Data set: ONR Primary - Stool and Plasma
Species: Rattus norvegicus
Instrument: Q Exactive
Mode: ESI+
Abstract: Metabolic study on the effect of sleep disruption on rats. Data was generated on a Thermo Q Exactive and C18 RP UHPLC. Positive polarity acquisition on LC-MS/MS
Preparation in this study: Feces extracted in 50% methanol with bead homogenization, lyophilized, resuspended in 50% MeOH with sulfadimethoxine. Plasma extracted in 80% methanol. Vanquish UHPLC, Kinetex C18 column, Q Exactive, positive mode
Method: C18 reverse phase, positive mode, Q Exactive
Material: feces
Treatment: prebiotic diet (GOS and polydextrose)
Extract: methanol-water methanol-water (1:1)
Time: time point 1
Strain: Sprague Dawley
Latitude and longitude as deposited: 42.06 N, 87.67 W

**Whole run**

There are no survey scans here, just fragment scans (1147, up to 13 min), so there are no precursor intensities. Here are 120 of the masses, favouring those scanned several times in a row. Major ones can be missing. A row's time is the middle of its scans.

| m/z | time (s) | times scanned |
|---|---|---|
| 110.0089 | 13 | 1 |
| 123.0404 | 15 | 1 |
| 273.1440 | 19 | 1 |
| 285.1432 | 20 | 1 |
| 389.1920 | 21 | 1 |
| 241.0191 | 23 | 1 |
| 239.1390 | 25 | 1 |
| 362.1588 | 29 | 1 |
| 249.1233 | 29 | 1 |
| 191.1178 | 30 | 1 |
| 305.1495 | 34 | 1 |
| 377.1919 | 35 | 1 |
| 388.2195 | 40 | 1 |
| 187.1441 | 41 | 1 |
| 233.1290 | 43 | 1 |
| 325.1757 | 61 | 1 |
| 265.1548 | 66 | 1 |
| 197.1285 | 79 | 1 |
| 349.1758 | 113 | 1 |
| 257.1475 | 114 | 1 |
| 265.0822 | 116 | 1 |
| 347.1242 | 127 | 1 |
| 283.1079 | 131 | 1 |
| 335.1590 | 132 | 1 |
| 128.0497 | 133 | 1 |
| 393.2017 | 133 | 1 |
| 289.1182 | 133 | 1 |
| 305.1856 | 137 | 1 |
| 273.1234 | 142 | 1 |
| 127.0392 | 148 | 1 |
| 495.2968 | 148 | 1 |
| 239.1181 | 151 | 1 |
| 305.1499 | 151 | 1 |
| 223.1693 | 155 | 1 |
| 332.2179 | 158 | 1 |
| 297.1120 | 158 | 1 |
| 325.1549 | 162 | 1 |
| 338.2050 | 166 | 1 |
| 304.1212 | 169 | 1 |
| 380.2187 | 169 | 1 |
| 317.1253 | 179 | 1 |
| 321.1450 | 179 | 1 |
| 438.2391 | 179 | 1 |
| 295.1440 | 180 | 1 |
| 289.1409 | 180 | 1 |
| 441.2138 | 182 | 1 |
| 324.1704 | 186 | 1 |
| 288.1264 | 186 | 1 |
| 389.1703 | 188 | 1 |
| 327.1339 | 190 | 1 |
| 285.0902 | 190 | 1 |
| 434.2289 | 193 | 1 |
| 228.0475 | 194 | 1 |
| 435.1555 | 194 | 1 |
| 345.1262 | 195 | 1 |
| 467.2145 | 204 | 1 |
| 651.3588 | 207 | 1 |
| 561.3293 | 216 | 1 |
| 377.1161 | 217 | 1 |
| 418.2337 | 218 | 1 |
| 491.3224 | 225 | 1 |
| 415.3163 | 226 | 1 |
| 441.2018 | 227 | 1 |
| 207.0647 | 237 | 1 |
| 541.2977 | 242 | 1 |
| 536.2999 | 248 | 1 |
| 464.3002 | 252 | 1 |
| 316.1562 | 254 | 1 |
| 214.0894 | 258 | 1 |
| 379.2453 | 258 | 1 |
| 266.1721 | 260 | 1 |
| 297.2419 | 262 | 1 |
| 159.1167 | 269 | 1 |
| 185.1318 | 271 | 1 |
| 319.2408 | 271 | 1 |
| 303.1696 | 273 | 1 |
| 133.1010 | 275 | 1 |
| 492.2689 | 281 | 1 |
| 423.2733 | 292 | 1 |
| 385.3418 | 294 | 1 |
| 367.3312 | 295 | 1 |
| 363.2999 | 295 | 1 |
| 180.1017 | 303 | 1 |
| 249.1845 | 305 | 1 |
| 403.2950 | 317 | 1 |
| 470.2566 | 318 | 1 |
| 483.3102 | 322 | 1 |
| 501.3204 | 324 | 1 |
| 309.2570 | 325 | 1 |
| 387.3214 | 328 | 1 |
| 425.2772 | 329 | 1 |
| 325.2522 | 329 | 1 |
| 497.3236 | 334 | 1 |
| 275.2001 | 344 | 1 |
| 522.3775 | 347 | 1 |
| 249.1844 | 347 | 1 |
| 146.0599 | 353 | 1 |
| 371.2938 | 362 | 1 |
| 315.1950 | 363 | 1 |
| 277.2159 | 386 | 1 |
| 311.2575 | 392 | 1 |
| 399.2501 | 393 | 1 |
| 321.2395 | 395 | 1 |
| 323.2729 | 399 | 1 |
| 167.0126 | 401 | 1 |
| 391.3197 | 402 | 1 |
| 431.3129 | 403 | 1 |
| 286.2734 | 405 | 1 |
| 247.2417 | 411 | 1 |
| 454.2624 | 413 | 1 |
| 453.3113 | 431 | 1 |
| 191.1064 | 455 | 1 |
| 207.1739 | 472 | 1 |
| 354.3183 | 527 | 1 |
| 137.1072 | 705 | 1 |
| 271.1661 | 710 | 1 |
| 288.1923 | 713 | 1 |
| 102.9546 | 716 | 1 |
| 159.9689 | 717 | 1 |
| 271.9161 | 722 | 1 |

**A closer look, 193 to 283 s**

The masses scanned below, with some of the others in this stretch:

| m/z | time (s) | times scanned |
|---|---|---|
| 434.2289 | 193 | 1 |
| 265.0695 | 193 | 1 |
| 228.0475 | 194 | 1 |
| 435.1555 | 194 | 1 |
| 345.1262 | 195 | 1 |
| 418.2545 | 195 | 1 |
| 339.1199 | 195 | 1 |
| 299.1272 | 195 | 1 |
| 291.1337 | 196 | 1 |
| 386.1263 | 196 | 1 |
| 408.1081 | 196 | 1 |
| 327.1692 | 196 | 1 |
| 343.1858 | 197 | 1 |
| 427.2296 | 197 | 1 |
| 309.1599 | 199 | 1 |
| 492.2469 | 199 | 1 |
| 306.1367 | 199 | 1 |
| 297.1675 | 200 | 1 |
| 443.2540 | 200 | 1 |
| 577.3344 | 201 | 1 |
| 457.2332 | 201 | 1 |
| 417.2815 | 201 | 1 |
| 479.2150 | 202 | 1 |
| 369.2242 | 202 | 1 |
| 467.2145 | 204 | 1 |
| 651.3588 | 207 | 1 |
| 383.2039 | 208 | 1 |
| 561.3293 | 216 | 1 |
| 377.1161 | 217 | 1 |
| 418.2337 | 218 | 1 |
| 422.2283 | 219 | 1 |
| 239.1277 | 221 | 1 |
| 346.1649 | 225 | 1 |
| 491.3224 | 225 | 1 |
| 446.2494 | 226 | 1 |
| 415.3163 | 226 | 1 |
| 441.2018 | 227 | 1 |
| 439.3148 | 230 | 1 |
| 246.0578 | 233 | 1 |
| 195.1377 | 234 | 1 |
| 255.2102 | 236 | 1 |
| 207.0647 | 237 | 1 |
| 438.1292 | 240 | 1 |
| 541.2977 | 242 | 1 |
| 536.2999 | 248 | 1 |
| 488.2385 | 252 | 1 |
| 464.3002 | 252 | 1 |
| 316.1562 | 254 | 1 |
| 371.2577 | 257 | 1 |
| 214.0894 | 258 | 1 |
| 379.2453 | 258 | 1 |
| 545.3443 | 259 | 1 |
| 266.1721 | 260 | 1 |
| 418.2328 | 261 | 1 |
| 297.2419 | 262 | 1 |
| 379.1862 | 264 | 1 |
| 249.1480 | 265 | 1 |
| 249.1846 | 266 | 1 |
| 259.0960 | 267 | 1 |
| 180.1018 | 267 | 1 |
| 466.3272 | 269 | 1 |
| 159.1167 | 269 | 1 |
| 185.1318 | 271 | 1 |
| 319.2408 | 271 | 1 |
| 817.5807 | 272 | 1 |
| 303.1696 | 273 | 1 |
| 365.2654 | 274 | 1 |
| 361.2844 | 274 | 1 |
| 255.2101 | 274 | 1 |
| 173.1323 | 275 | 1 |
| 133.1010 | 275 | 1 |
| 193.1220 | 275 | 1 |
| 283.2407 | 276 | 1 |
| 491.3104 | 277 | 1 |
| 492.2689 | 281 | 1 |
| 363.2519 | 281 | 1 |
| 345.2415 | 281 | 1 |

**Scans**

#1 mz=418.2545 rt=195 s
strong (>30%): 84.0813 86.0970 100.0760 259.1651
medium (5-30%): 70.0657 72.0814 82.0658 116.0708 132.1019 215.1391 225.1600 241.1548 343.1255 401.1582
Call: Small ions: 132.1019 C6H14NO2+, 116.0708 C5H10NO2+, 100.0760 C5H10NO+, 86.0970 C5H12N+, 84.0813 C5H10N+, 82.0658 C5H8N+, 72.0814 C4H10N+, 70.0657 C4H8N+. Tentative formulas, best first: C19H36N3O7+, score 0.22.

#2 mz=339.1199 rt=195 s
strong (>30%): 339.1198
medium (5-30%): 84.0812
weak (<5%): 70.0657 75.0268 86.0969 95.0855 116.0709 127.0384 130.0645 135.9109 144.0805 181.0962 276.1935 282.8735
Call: Small ions: 144.0805 C10H10N+, 116.0709 C5H10NO2+, 95.0855 C7H11+, 86.0969 C5H12N+, 84.0812 C5H10N+, 70.0657 C4H8N+.

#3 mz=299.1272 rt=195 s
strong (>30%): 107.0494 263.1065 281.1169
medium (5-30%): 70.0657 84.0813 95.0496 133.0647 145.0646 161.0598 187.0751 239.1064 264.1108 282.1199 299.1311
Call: Losses from the precursor: H2O to 281.1169, 2 H2O to 263.1065, C2H4O2 to 239.1064. Small ions: 107.0494 C7H7O+, 95.0496 C6H7O+, 84.0813 C5H10N+, 70.0657 C4H8N+.

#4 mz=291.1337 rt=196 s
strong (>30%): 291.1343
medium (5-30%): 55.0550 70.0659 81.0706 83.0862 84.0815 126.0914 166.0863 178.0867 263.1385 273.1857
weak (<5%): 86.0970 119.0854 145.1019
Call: Tentative composition C15H19N2O4+. Estimated probability 0.82.
Annotated peaks:
  55.0550 = C4H7+
  70.0659 = C4H8N+
  81.0706 = C6H9+
  83.0862 = C6H11+
  84.0815 = C5H10N+
  86.0970 = C5H12N+
  119.0854 = C9H11+ (loss of C6H8N2O4)
  126.0914 = C7H12NO+ (loss of C8H7NO3)
  145.1019 = C11H13+ (loss of C4H6N2O4)
  166.0863 = C9H12NO2+ (loss of C6H7NO2)
  178.0867 = C10H12NO2+ (loss of C5H7NO2)
  263.1385 = C14H19N2O3+ (loss of CO)
  291.1343 = precursor

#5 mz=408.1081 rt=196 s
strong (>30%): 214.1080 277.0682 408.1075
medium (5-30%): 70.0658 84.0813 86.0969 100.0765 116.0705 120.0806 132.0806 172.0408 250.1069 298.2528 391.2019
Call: Likely formula C17H23NO7S ([M+Na]+, ion C17H23NNaO7S+). This ion alone may not settle the call. Estimated probability 0.91.
Annotated peaks:
  70.0658 = C4H8N+
  84.0813 = C5H10N+
  86.0969 = C5H12N+
  100.0765 = C5H10NO+
  116.0705 = C5H10NO2+
  120.0806 = C8H10N+
  132.0806 = C9H10N+
  172.0408 = C5H11NNaO2S+
  214.1080 = C10H16NO4+ (loss of C7H7NaO3S)
  250.1069 = C13H16NO4+ (loss of C4H7NaO3S)
  277.0682 = C12H14NaO6+ (loss of C5H9NOS)
  408.1075 = precursor

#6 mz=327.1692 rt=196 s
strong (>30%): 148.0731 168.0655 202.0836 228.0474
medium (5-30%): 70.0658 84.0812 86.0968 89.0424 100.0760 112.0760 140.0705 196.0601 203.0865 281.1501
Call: Small ions: 168.0655 C8H10NO3+, 140.0705 C7H10NO2+, 112.0760 C6H10NO+, 100.0760 C5H10NO+, 86.0968 C5H12N+, 84.0812 C5H10N+, 70.0658 C4H8N+.

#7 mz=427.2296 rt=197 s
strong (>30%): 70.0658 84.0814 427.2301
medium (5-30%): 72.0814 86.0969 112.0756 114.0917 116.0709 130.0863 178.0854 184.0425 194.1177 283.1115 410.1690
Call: Small ions: 130.0863 C6H12NO2+, 116.0709 C5H10NO2+, 114.0917 C6H12NO+, 112.0756 C6H10NO+, 86.0969 C5H12N+, 84.0814 C5H10N+, 72.0814 C4H10N+, 70.0658 C4H8N+.

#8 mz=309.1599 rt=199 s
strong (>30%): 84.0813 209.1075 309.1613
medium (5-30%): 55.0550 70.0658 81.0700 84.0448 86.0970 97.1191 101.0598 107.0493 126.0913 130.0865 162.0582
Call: Small ions: 130.0865 C6H12NO2+, 126.0913 C7H12NO+, 107.0493 C7H7O+, 101.0598 C5H9O2+, 86.0970 C5H12N+, 84.0813 C5H10N+, 84.0448 C4H6NO+, 81.0700 C6H9+, 70.0658 C4H8N+, 55.0550 C4H7+. Tentative formulas, best first: C19H21N2O2+, score 0.22.

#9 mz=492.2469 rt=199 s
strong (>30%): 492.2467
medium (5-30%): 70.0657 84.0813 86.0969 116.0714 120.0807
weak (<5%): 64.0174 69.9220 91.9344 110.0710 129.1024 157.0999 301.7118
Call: Small ions: 129.1024 C6H13N2O+, 120.0807 C8H10N+, 116.0714 C5H10NO2+, 110.0710 C5H8N3+, 86.0969 C5H12N+, 84.0813 C5H10N+, 70.0657 C4H8N+.

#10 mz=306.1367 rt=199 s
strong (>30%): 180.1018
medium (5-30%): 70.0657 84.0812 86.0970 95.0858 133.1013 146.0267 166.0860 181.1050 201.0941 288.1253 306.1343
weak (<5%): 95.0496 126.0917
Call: Likely formula C13H23NO5S ([M+H]+, ion C13H24NO5S+). Estimated probability 0.89. Likely class: Carboxylic acids and derivatives. A better scan would help confirm this.
Annotated peaks:
  70.0657 = C4H8N+
  84.0812 = C5H10N+
  86.0970 = C5H12N+
  95.0496 = C6H7O+
  95.0858 = C7H11+
  126.0917 = C7H12NO+ (loss of C6H12O4S)
  133.1013 = C10H13+
  146.0267 = C5H8NO2S+ (loss of C8H16O3)
  166.0860 = C9H12NO2+
  180.1018 = C10H14NO2+
  201.0941 = C10H17O2S+ (loss of C3H7NO3)
  306.1343 = precursor

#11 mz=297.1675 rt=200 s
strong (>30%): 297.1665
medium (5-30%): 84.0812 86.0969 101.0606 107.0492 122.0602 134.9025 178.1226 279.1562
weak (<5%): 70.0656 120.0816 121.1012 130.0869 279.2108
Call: Small ions: 130.0869 C6H12NO2+, 122.0602 C7H8NO+, 121.1012 C9H13+, 86.0969 C5H12N+, 84.0812 C5H10N+, 70.0656 C4H8N+.

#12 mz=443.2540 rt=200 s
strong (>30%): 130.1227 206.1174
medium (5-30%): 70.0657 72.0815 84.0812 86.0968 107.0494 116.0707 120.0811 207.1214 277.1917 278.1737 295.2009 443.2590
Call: Likely formula C25H34N2O5 ([M+H]+, ion C25H35N2O5+). Estimated probability 0.81.
Possible structures for C25H34N2O5 [M+H]+ (probability):
  O=C(CCc1ccc(O)cc1)NCCCN(CCCCO)C(=O)CCc1ccc(O)cc1 (in silico): 0.18
  other: 0.82
Annotated peaks:
  70.0657 = C4H8N+
  72.0815 = C4H10N+
  84.0812 = C5H10N+
  86.0968 = C5H12N+
  107.0494 = C7H7O+
  116.0707 = C5H10NO2+
  120.0811 = C8H10N+
  130.1227 = C7H16NO+
  206.1174 = C12H16NO2+
  277.1917 = C16H25N2O2+ (loss of C9H10O3)
  295.2009 = C16H27N2O3+ (loss of C9H8O2)
  443.2590 = precursor

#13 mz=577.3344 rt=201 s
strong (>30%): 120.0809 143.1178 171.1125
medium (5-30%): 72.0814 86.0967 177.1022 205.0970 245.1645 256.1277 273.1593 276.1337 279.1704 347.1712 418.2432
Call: Likely formula C28H44N6O7 ([M+H]+, ion C28H45N6O7+). Estimated probability 0.88.
Annotated peaks:
  72.0814 = C4H10N+
  86.0967 = C5H12N+
  120.0809 = C8H10N+
  143.1178 = C7H15N2O+
  171.1125 = C8H15N2O2+
  177.1022 = C10H13N2O+
  205.0970 = C11H13N2O2+
  245.1645 = C15H21N2O+
  273.1593 = C16H21N2O2+
  279.1704 = C15H23N2O3+
  347.1712 = C17H23N4O4+

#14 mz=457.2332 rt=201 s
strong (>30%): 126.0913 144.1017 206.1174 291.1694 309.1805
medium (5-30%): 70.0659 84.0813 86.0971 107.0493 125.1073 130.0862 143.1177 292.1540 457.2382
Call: Tentative composition C25H33N2O6+. Estimated probability 0.50.
Possible structures for C25H32N2O6 [M+H]+ (probability):
  O=C(O)CCCN(CCCNC(=O)CCc1ccc(O)cc1)C(=O)CCc1ccc(O)cc1 (in silico): 0.12
  other: 0.88
Annotated peaks:
  70.0659 = C4H8N+
  84.0813 = C5H10N+
  86.0971 = C5H12N+
  107.0493 = C7H7O+
  125.1073 = C7H13N2+
  126.0913 = C7H12NO+
  130.0862 = C6H12NO2+
  143.1177 = C7H15N2O+
  144.1017 = C7H14NO2+
  206.1174 = C12H16NO2+
  292.1540 = C16H22NO4+ (loss of C9H11NO2)
  309.1805 = C16H25N2O4+ (loss of C9H8O2)
  457.2382 = precursor

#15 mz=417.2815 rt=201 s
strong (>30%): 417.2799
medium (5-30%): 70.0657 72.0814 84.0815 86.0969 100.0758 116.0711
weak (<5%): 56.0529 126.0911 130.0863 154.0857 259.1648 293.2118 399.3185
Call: Small ions: 130.0863 C6H12NO2+, 116.0711 C5H10NO2+, 100.0758 C5H10NO+, 86.0969 C5H12N+, 84.0815 C5H10N+, 72.0814 C4H10N+, 70.0657 C4H8N+.

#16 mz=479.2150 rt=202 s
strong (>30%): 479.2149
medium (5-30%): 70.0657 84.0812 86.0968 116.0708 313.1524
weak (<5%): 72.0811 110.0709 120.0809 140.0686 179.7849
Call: Small ions: 120.0809 C8H10N+, 116.0708 C5H10NO2+, 110.0709 C5H8N3+, 86.0968 C5H12N+, 84.0812 C5H10N+, 72.0811 C4H10N+, 70.0657 C4H8N+. Tentative formulas, best first: C25H32N2NaO6+, score 0.26.

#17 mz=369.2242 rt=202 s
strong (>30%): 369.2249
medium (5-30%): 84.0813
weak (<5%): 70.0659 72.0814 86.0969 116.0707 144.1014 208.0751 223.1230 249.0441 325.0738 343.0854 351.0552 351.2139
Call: Losses from the precursor: H2O to 351.2139. Small ions: 116.0707 C5H10NO2+, 86.0969 C5H12N+, 84.0813 C5H10N+, 72.0814 C4H10N+, 70.0659 C4H8N+.

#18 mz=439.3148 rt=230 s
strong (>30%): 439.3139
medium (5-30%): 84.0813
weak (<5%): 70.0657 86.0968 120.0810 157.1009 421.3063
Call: Ion formula C22H44N2NaO5+; adduct and structure open. This ion alone may not settle the call. Estimated probability 0.96.
Annotated peaks:
  70.0657 = C4H8N+
  84.0813 = C5H10N+
  86.0968 = C5H12N+
  120.0810 = C8H10N+
  157.1009 = C12H13+
  439.3139 = precursor

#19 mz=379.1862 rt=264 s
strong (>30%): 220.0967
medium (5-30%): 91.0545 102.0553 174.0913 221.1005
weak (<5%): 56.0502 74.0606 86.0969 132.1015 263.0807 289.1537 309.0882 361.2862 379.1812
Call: Small ions: 102.0553 C4H8NO2+, 91.0545 C7H7+. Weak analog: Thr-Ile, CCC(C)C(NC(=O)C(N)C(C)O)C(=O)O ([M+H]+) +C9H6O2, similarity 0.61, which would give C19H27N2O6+.

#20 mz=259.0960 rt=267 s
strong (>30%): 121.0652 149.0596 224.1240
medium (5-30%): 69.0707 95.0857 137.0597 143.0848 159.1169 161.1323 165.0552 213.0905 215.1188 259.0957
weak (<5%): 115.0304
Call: [M+H]+ of C15H14O4, probably O-Desmethylangolensin, CC(C(=O)c1ccc(O)cc1O)c1ccc(O)cc1. Estimated probability 0.89. Likely class: Stilbenes.
Possible structures for C15H14O4 [M+H]+ (probability):
  O-Desmethylangolensin, CC(C(=O)c1ccc(O)cc1O)c1ccc(O)cc1: 0.89
  other: 0.11
Annotated peaks:
  69.0707 = C5H9+ (loss of C10H6O4)
  95.0857 = C7H11+ (loss of C8H4O4)
  121.0652 = C8H9O+ from *C(C)c1ccc(O)cc1
  137.0597 = C8H9O2+ (loss of C7H6O2)
  143.0848 = C11H11+ (loss of C4H4O4)
  149.0596 = C9H9O2+ from *C(=O)C(C)c1ccc(O)cc1
  159.1169 = C12H15+ (loss of C3O4)
  165.0552 = C9H9O3+ from *C(C)C(=O)c1ccc(O)cc1O
  213.0905 = C14H13O2+ (loss of CH2O2)
  259.0957 = precursor

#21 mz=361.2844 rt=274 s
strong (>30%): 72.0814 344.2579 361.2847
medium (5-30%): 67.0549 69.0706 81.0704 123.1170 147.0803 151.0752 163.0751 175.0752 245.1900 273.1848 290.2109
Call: Ion formula C22H37N2O2+; adduct and structure open. Estimated probability 0.99.
Annotated peaks:
  67.0549 = C5H7+
  69.0706 = C5H9+
  72.0814 = C4H10N+
  81.0704 = C6H9+
  123.1170 = C9H15+
  147.0803 = C10H11O+
  151.0752 = C9H11O2+
  163.0751 = C10H11O2+ (loss of C12H26N2)
  175.0752 = C11H11O2+ (loss of C11H26N2)
  245.1900 = C17H25O+ (loss of C5H12N2O)
  273.1848 = C18H25O2+ (loss of C4H12N2)
  290.2109 = C18H28NO2+ (loss of C4H9N)
  344.2579 = C22H34NO2+ (loss of NH3)
  361.2847 = precursor

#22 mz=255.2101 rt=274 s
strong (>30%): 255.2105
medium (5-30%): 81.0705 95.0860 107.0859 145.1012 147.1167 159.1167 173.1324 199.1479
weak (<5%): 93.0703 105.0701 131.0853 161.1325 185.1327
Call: Ion formula C19H27+; adduct and structure open. Estimated probability 1.00. Likely class: Steroids and steroid derivatives.
Annotated peaks:
  81.0705 = C6H9+ (loss of C13H18)
  93.0703 = C7H9+ (loss of C12H18)
  95.0860 = C7H11+ (loss of C12H16)
  105.0701 = C8H9+ (loss of C11H18)
  107.0859 = C8H11+ (loss of C11H16)
  131.0853 = C10H11+ (loss of C9H16)
  145.1012 = C11H13+ (loss of C8H14)
  147.1167 = C11H15+ (loss of C8H12)
  159.1167 = C12H15+ (loss of C7H12)
  161.1325 = C12H17+ (loss of C7H10)
  173.1324 = C13H17+ (loss of C6H10)
  185.1327 = C14H17+ (loss of C5H10)
  199.1479 = C15H19+ (loss of C4H8)
  255.2105 = precursor

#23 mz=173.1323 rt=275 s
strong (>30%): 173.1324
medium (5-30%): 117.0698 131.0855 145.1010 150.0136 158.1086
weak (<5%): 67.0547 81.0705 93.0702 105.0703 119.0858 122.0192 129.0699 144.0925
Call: Ion formula C13H17+; adduct and structure open. Estimated probability 1.00.
Annotated peaks:
  67.0547 = C5H7+ (loss of C8H10)
  81.0705 = C6H9+ (loss of C7H8)
  93.0702 = C7H9+ (loss of C6H8)
  105.0703 = C8H9+ (loss of C5H8)
  117.0698 = C9H9+ (loss of C4H8)
  119.0858 = C9H11+ (loss of C4H6)
  129.0699 = C10H9+ (loss of C3H8)
  131.0855 = C10H11+ (loss of C3H6)
  145.1010 = C11H13+ (loss of C2H4)
  158.1086 = C12H14+•
  173.1324 = precursor

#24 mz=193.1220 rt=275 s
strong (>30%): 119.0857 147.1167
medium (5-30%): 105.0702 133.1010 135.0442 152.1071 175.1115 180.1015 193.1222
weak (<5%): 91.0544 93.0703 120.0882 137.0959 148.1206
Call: Likely formula C12H16O2 ([M+H]+, ion C12H17O2+). Estimated probability 0.90.
Annotated peaks:
  105.0702 = C8H9+ (loss of C4H8O2)
  119.0857 = C9H11+ (loss of C3H6O2)
  133.1010 = C10H13+ (loss of C2H4O2)
  135.0442 = C8H7O2+ (loss of C4H10)
  147.1167 = C11H15+ (loss of CH2O2)
  175.1115 = C12H15O+ (loss of H2O)
  193.1222 = precursor

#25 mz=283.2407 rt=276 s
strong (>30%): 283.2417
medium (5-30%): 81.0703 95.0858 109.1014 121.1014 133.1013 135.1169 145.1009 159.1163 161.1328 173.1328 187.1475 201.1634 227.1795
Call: Ion formula C21H31+; adduct and structure open. Estimated probability 0.95.
Possible structures for C21H34O2 [M+H-2H2O]+ (probability):
  C=CC1CCC2C3C(O)CC4CC(O)CCC4(C)C3CCC12C: 0.13
  C=CC1CCC2C3CCC4CC(O)CCC4(C)C3CC(O)C12C: 0.09
  other: 0.78
Annotated peaks:
  81.0703 = C6H9+
  95.0858 = C7H11+ (loss of C14H20)
  109.1014 = C8H13+ (loss of C13H18)
  121.1014 = C9H13+ (loss of C12H18)
  133.1013 = C10H13+ (loss of C11H18)
  135.1169 = C10H15+ (loss of C11H16)
  145.1009 = C11H13+ (loss of C10H18)
  159.1163 = C12H15+ (loss of C9H16)
  161.1328 = C12H17+ (loss of C9H14)
  173.1328 = C13H17+ (loss of C8H14)
  187.1475 = C14H19+ (loss of C7H12)
  201.1634 = C15H21+ (loss of C6H10)
  227.1795 = C17H23+ (loss of C4H8)
  283.2417 = precursor

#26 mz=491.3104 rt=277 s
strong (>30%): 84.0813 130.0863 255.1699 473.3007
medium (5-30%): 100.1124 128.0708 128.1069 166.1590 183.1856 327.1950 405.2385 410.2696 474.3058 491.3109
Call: Tentative composition C27H43N2O6+. Estimated probability 0.77.
Annotated peaks:
  84.0813 = C5H10N+
  100.1124 = C6H14N+
  128.0708 = C6H10NO2+
  128.1069 = C7H14NO+
  130.0863 = C6H12NO2+
  166.1590 = C11H20N+
  183.1856 = C11H23N2+
  255.1699 = C13H23N2O3+
  327.1950 = C21H27O3+ (loss of C6H16N2O3)
  405.2385 = C22H33N2O5+ (loss of C5H10O)
  410.2696 = C26H36NO3+
  473.3007 = C27H41N2O5+ (loss of H2O)
  491.3109 = precursor

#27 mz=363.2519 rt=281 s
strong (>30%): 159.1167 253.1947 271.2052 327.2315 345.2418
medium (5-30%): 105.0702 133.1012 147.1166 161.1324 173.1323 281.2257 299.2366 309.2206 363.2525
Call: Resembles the [M+H-H2O]+ spectrum of aphidicolin (CC1(CO)C(O)CCC2(C)C1CCC1CC3CC12CCC3(O)CO, m/z 321.2424); the precursor differs by +C2H2O. That gives C22H35O4+. Treat the relationship as a lead only.
Annotated peaks:
  105.0702 = C8H9+
  133.1012 = C10H13+
  147.1166 = C11H15+
  159.1167 = C12H15+
  161.1324 = C12H17+
  173.1323 = C13H17+ (loss of C9H18O4)
  299.2366 = C21H31O+ (loss of CH2O2 + H2O)
  309.2206 = C22H29O+ (loss of 3 H2O)
  327.2315 = C22H31O2+ (loss of 2 H2O)
  345.2418 = C22H33O3+ (loss of H2O)
  363.2525 = precursor

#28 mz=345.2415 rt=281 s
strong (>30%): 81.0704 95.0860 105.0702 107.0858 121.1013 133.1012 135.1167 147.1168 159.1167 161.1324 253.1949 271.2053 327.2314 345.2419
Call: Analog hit: Deoxycholic acid | CC(CCC(=O)O)C1CCC2C3CCC4CC(O)CCC4(C)C3CC(O)C12C | [M+H-H2O]+ | delta -30.0470 | -C2H6. Ion formula C22H33O3+. The link is tentative.
Annotated peaks:
  81.0704 = C6H9+
  95.0860 = C7H11+
  105.0702 = C8H9+
  107.0858 = C8H11+
  121.1013 = C9H13+
  133.1012 = C10H13+
  135.1167 = C10H15+
  147.1168 = C11H15+ (loss of C11H18O3)
  159.1167 = C12H15+ (loss of C10H18O3)
  161.1324 = C12H17+ (loss of C10H16O3)
  327.2314 = C22H31O2+ (loss of H2O)
  345.2419 = precursor

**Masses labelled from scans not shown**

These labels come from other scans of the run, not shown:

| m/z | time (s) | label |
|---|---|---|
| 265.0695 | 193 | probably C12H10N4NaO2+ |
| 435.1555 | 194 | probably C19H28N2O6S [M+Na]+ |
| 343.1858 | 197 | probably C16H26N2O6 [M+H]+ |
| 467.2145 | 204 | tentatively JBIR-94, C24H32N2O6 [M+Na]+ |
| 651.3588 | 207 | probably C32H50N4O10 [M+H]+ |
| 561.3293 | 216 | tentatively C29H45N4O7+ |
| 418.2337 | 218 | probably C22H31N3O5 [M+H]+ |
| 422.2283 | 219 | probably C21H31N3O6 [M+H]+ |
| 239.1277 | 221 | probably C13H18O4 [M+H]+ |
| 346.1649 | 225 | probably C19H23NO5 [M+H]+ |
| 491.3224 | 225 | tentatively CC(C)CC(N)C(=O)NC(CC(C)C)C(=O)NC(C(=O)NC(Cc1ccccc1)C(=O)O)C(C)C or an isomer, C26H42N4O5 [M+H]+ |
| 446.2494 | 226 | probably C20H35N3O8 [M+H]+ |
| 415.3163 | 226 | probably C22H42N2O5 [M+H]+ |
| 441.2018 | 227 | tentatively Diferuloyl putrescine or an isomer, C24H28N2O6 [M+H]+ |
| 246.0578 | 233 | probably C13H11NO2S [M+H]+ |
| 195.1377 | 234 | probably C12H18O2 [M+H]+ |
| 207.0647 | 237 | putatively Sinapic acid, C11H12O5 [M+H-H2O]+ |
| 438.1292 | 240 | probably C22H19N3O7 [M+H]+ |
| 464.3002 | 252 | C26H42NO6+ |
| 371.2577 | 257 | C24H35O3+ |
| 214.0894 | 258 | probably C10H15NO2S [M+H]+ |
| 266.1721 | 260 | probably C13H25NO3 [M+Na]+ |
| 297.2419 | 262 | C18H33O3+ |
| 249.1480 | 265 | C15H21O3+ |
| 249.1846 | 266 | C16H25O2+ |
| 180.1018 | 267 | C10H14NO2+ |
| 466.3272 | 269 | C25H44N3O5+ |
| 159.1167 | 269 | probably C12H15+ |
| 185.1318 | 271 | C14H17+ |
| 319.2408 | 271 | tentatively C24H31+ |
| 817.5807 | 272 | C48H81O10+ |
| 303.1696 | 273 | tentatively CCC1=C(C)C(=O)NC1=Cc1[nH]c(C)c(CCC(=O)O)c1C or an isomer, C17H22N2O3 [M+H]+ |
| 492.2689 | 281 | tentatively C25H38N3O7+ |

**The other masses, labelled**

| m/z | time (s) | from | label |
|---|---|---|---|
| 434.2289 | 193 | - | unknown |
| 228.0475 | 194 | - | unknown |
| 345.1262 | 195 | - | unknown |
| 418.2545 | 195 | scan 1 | unknown |
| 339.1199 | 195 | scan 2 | unknown |
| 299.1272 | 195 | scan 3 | unknown |
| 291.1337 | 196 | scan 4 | tentatively C15H19N2O4+ |
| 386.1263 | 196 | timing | probably [M+H]+ of the molecule that gives 408.1081 (C17H23NO7S) |
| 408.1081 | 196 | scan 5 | probably C17H23NO7S [M+Na]+ |
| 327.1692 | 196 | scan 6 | unknown |
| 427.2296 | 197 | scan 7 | unknown |
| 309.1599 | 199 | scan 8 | unknown |
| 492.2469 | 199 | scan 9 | unknown |
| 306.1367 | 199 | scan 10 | probably C13H23NO5S [M+H]+ |
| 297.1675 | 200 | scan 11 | unknown |
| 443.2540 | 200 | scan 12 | probably C25H34N2O5 [M+H]+ |
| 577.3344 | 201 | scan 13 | probably C28H44N6O7 [M+H]+ |
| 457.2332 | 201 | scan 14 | tentatively C25H33N2O6+ |
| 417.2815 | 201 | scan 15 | unknown |
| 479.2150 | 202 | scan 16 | unknown |
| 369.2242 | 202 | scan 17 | unknown |
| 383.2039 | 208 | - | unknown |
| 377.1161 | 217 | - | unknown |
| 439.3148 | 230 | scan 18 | probably C22H44N2NaO5+ |
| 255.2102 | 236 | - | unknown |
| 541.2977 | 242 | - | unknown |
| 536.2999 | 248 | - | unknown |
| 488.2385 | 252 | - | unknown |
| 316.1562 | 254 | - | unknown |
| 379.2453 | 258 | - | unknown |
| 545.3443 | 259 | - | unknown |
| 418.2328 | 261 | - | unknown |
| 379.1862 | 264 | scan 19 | unknown |
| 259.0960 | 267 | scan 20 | likely O-Desmethylangolensin, C15H14O4 [M+H]+ |
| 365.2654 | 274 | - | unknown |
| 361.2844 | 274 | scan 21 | C22H37N2O2+ |
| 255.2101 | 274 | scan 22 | C19H27+ |
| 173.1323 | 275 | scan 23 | C13H17+ |
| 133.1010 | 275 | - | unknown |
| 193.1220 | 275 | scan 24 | probably C12H16O2 [M+H]+ |
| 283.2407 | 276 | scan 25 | C21H31+ |
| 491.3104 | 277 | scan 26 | tentatively C27H43N2O6+ |
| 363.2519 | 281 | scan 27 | C22H35O4+ |
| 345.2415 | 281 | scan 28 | C22H33O3+ |

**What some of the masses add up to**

- At 196 s, 2 masses probably come from one molecule, C17H23NO7S: 408.1081 [M+Na]+ and 386.1263 [M+H]+.